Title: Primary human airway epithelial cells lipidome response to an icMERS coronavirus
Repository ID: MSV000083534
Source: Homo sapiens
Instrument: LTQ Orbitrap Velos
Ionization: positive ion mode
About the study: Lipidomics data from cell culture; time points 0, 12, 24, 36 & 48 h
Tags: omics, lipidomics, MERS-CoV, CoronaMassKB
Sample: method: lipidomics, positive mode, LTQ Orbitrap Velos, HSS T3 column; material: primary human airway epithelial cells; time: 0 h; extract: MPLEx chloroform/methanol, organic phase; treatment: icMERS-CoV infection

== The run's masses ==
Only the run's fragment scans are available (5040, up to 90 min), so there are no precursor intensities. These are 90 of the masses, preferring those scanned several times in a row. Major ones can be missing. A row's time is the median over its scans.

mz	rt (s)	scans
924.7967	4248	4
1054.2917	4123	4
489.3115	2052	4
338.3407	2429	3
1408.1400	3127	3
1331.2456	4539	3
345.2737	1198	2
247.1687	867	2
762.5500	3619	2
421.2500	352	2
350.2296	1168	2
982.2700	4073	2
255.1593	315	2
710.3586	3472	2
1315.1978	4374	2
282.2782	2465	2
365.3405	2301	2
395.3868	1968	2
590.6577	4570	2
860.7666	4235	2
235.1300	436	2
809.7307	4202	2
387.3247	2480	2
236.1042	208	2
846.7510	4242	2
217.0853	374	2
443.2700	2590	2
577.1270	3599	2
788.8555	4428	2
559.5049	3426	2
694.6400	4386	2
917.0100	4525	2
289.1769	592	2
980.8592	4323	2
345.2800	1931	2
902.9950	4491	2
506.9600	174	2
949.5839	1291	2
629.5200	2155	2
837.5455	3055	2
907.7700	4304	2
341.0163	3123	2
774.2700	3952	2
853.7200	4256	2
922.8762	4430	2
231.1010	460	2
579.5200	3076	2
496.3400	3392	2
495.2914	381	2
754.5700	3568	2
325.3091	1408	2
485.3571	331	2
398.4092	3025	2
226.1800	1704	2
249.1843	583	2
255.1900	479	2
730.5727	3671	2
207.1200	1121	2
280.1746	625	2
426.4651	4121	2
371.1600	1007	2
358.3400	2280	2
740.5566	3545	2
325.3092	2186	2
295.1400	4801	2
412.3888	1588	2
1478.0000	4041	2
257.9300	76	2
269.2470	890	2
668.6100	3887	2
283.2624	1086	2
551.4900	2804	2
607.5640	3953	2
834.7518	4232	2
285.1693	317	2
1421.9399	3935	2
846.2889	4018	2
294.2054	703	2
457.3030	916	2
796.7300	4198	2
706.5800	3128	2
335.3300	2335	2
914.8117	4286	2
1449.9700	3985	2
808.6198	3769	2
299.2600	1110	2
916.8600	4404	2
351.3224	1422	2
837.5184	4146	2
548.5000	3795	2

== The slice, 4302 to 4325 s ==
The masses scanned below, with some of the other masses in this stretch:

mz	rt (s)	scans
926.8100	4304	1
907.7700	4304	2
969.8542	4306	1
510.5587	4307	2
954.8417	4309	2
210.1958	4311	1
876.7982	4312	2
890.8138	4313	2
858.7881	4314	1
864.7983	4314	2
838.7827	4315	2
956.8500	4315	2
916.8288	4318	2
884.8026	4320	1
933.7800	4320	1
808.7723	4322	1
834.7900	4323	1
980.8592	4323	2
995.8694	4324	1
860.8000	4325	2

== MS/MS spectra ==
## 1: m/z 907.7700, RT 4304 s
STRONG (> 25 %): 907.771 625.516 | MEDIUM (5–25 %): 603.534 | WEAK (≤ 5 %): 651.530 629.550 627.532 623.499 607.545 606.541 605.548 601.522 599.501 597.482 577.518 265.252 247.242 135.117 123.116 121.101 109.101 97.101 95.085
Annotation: C57H104NaO6+; most likely C57H104O6 as [M+Na]+. No structure assigned. Likely class: Glycerolipids.
Peaks:
  907.771: C57H104NaO6+ precursor
  651.530: C41H72NaO4+
  629.550: C41H73O4+
  623.499: C39H68NaO4+
  603.534: C39H71O4+
  577.518: C37H69O4+
  265.252: C18H33O+
  109.101: C8H13+
  95.085: C7H11+

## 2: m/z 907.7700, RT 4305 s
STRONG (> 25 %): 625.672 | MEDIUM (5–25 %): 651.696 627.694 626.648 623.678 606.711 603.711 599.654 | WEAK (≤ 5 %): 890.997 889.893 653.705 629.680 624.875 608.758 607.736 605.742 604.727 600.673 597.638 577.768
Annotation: The ion is C57H104NaO6+. A better scan would help confirm this.

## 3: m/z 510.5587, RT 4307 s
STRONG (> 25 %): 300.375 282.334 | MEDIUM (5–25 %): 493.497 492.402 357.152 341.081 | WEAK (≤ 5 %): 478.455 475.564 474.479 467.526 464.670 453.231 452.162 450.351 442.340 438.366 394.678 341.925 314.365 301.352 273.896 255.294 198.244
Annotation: The ion is C34H72NO+. A better scan would help confirm this.

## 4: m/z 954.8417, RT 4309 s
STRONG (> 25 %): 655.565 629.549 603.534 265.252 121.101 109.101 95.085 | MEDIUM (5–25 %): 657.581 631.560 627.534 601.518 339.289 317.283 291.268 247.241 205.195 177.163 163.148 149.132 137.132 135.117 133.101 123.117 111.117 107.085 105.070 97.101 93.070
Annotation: Level 3: TG 58:5 | C61H108O6 | [M+NH4]+.
Peaks:
  657.581: C43H77O4+
  655.565: C43H75O4+
  629.549: C41H73O4+
  627.534: C41H71O4+
  603.534: C39H71O4+
  601.518: C39H69O4+
  339.289: C21H39O3+
  317.283: C22H37O+
  291.268: C20H35O+
  265.252: C18H33O+
  247.241: C18H31+
  205.195: C15H25+
  177.163: C13H21+
  163.148: C12H19+
  149.132: C11H17+
  137.132: C10H17+
  135.117: C10H15+
  133.101: C10H13+
  123.117: C9H15+
  121.101: C9H13+
  111.117: C8H15+
  109.101: C8H13+
  107.085: C8H11+
  105.070: C8H9+
  97.101: C7H13+
  95.085: C7H11+
  93.070: C7H9+

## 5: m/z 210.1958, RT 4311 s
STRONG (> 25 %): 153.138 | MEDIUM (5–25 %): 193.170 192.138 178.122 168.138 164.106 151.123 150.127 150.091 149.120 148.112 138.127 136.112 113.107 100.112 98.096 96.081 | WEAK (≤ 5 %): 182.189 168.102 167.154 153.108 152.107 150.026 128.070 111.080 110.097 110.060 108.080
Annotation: C12H24N3+; most likely C12H23N3 as [M+H]+. No structure assigned.
Peaks:
  193.170: C12H21N2+ (loss of NH3)
  153.138: C9H17N2+ (loss of C3H7N)
  151.123: C9H15N2+ (loss of C3H9N)
  150.127: C10H16N+ (loss of C2H8N2)
  138.127: C9H16N+ (loss of C3H8N2)
  136.112: C9H14N+ (loss of C3H10N2)
  113.107: C6H13N2+ (loss of C6H11N)
  100.112: C6H14N+ (loss of C6H10N2)
  98.096: C6H12N+ (loss of C6H12N2)
  96.081: C6H10N+ (loss of C6H14N2)

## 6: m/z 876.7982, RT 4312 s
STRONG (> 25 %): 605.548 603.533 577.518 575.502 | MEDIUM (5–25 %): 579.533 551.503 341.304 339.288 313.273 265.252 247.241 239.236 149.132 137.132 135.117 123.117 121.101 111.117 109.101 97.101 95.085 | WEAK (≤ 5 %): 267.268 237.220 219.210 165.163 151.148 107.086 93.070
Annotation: [M+NH4]+ of TG 52:2, C55H102O6 (rule-based lipid annotation).
Peaks:
  605.548: C39H73O4+
  603.533: C39H71O4+
  579.533: C37H71O4+
  577.518: C37H69O4+
  575.502: C37H67O4+
  551.503: C35H67O4+
  341.304: C21H41O3+
  339.288: C21H39O3+
  313.273: C19H37O3+
  265.252: C18H33O+
  247.241: C18H31+
  239.236: C16H31O+
  149.132: C11H17+
  137.132: C10H17+
  135.117: C10H15+
  123.117: C9H15+
  121.101: C9H13+
  111.117: C8H15+
  109.101: C8H13+
  97.101: C7H13+
  95.085: C7H11+

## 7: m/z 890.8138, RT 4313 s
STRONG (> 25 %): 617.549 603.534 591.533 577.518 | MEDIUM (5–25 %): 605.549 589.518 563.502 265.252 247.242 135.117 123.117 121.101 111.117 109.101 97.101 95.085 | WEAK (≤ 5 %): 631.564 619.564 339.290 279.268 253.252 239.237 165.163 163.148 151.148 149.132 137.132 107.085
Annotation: triacylglycerol; TG 53:2; C56H104O6; [M+NH4]+.
Peaks:
  617.549: C40H73O4+
  605.549: C39H73O4+
  603.534: C39H71O4+
  591.533: C38H71O4+
  589.518: C38H69O4+
  577.518: C37H69O4+
  563.502: C36H67O4+
  279.268: C19H35O+
  265.252: C18H33O+
  247.242: C18H31+
  135.117: C10H15+
  123.117: C9H15+
  121.101: C9H13+
  111.117: C8H15+
  109.101: C8H13+
  97.101: C7H13+
  95.085: C7H11+

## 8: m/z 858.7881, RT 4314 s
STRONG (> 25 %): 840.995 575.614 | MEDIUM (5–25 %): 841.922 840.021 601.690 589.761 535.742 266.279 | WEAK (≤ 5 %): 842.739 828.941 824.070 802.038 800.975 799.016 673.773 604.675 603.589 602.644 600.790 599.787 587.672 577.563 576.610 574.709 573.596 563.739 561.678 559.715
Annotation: Best ion formula, uncertain: C55H104NO5+.
Peaks:
  575.614: C40H79O+

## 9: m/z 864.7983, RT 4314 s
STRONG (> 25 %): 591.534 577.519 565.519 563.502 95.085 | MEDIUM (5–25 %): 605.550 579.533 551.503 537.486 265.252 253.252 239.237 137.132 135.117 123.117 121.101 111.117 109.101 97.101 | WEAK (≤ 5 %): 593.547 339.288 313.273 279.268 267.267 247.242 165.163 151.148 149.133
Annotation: Level 3: TG 51:1 | C54H102O6 | [M+NH4]+.
Peaks:
  605.550: C39H73O4+
  591.534: C38H71O4+
  579.533: C37H71O4+
  577.519: C37H69O4+
  565.519: C36H69O4+
  563.502: C36H67O4+
  551.503: C35H67O4+
  537.486: C34H65O4+
  265.252: C18H33O+
  253.252: C17H33O+
  239.237: C16H31O+
  151.148: C11H19+
  149.133: C11H17+
  137.132: C10H17+
  135.117: C10H15+
  123.117: C9H15+
  121.101: C9H13+
  111.117: C8H15+
  109.101: C8H13+
  97.101: C7H13+
  95.085: C7H11+

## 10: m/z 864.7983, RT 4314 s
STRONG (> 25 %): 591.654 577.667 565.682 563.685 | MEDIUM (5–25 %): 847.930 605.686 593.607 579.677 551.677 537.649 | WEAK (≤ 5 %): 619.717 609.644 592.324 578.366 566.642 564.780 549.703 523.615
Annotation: The ion is C54H106NO6+. A better scan would help confirm this.

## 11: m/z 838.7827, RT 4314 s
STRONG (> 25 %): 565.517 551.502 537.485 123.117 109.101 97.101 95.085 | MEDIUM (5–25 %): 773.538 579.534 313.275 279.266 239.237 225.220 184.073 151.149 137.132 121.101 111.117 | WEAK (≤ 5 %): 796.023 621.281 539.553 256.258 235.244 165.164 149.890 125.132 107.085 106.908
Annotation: Level 3: TG 49:0 | C52H100O6 | [M+NH4]+. Sum composition; the individual chains are not resolved.
Peaks:
  579.534: C37H71O4+
  565.517: C36H69O4+
  551.502: C35H67O4+
  537.485: C34H65O4+
  239.237: C16H31O+
  165.164: C12H21+
  137.132: C10H17+
  125.132: C9H17+
  123.117: C9H15+
  121.101: C9H13+
  111.117: C8H15+
  109.101: C8H13+
  107.085: C8H11+
  97.101: C7H13+
  95.085: C7H11+

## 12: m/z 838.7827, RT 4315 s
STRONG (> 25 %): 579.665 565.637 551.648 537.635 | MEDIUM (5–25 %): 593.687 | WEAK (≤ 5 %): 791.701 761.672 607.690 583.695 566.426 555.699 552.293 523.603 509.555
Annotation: Best ion formula, uncertain: C52H104NO6+.

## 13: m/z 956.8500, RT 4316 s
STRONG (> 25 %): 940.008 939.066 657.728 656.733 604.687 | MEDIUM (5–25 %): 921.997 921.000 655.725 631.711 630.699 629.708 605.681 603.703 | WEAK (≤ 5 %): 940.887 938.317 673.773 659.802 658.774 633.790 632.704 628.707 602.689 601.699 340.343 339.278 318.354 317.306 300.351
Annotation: Best ion formula, uncertain: C61H112NO6+. The selected precursor is its M+2 isotope peak.

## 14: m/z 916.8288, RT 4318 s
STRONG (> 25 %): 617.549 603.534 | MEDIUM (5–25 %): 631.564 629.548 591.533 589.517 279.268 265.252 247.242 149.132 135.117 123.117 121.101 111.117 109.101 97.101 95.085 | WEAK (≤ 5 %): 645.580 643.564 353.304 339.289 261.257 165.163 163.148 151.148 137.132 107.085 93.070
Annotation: [M+NH4]+ of TG 55:3, C58H106O6 (rule-based lipid annotation).
Peaks:
  631.564: C41H75O4+
  629.548: C41H73O4+
  617.549: C40H73O4+
  603.534: C39H71O4+
  591.533: C38H71O4+
  589.517: C38H69O4+
  339.289: C21H39O3+
  279.268: C19H35O+
  265.252: C18H33O+
  247.242: C18H31+
  149.132: C11H17+
  135.117: C10H15+
  123.117: C9H15+
  121.101: C9H13+
  111.117: C8H15+
  109.101: C8H13+
  97.101: C7H13+
  95.085: C7H11+

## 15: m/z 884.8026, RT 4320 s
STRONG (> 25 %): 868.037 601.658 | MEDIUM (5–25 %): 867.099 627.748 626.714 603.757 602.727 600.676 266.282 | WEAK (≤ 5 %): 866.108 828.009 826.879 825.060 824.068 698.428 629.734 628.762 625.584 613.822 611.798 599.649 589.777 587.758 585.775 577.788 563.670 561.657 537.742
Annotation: Best ion formula, uncertain: C57H106NO5+. This ion alone may not settle the call.

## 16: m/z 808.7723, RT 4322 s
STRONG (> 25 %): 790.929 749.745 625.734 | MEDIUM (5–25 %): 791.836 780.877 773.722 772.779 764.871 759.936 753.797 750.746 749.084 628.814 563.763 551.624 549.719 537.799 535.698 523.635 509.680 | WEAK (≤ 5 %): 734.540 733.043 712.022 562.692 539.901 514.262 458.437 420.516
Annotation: Best ion formula, uncertain: C51H102NO5+.

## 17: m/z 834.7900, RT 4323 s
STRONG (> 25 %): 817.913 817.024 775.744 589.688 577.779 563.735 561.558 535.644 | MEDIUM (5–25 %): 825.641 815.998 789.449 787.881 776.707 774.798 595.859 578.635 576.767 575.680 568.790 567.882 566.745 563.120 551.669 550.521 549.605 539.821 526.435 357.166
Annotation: Best ion formula, uncertain: C53H104NO5+. A better scan would help confirm this.

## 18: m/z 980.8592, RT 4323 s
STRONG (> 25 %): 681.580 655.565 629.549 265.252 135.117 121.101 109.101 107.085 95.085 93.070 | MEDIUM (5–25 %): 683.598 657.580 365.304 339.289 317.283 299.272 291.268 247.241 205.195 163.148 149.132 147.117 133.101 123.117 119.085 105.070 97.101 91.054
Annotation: Lipid: TG 60:6 (C63H110O6, [M+NH4]+).
Peaks:
  683.598: C45H79O4+
  681.580: C45H77O4+
  657.580: C43H77O4+
  655.565: C43H75O4+
  629.549: C41H73O4+
  365.304: C23H41O3+
  339.289: C21H39O3+
  317.283: C22H37O+
  299.272: C22H35+
  291.268: C20H35O+
  265.252: C18H33O+
  247.241: C18H31+
  205.195: C15H25+
  163.148: C12H19+
  149.132: C11H17+
  147.117: C11H15+
  135.117: C10H15+
  133.101: C10H13+
  123.117: C9H15+
  121.101: C9H13+
  119.085: C9H11+
  109.101: C8H13+
  107.085: C8H11+
  105.070: C8H9+
  97.101: C7H13+
  95.085: C7H11+
  93.070: C7H9+
  91.054: C7H7+

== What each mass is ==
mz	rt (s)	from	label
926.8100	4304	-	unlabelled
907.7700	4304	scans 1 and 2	probably C57H104O6 [M+Na]+
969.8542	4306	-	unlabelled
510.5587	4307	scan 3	probably C34H72NO+
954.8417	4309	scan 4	TG 58:5, C61H108O6 [M+NH4]+
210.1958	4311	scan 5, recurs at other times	probably C12H23N3 [M+H]+ (perhaps background, or a peak's tail)
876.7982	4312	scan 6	TG 52:2, C55H102O6 [M+NH4]+
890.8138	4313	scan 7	TG 53:2, C56H104O6 [M+NH4]+
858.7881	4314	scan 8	tentatively C55H104NO5+
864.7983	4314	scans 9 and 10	TG 51:1, C54H102O6 [M+NH4]+
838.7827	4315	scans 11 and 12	TG 49:0, C52H100O6 [M+NH4]+
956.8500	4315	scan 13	perhaps an isotope peak of C61H112NO6+
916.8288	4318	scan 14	TG 55:3, C58H106O6 [M+NH4]+
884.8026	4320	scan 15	tentatively C57H106NO5+
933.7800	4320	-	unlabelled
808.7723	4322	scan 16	tentatively C51H102NO5+
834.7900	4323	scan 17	tentatively C53H104NO5+
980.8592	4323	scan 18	TG 60:6, C63H110O6 [M+NH4]+
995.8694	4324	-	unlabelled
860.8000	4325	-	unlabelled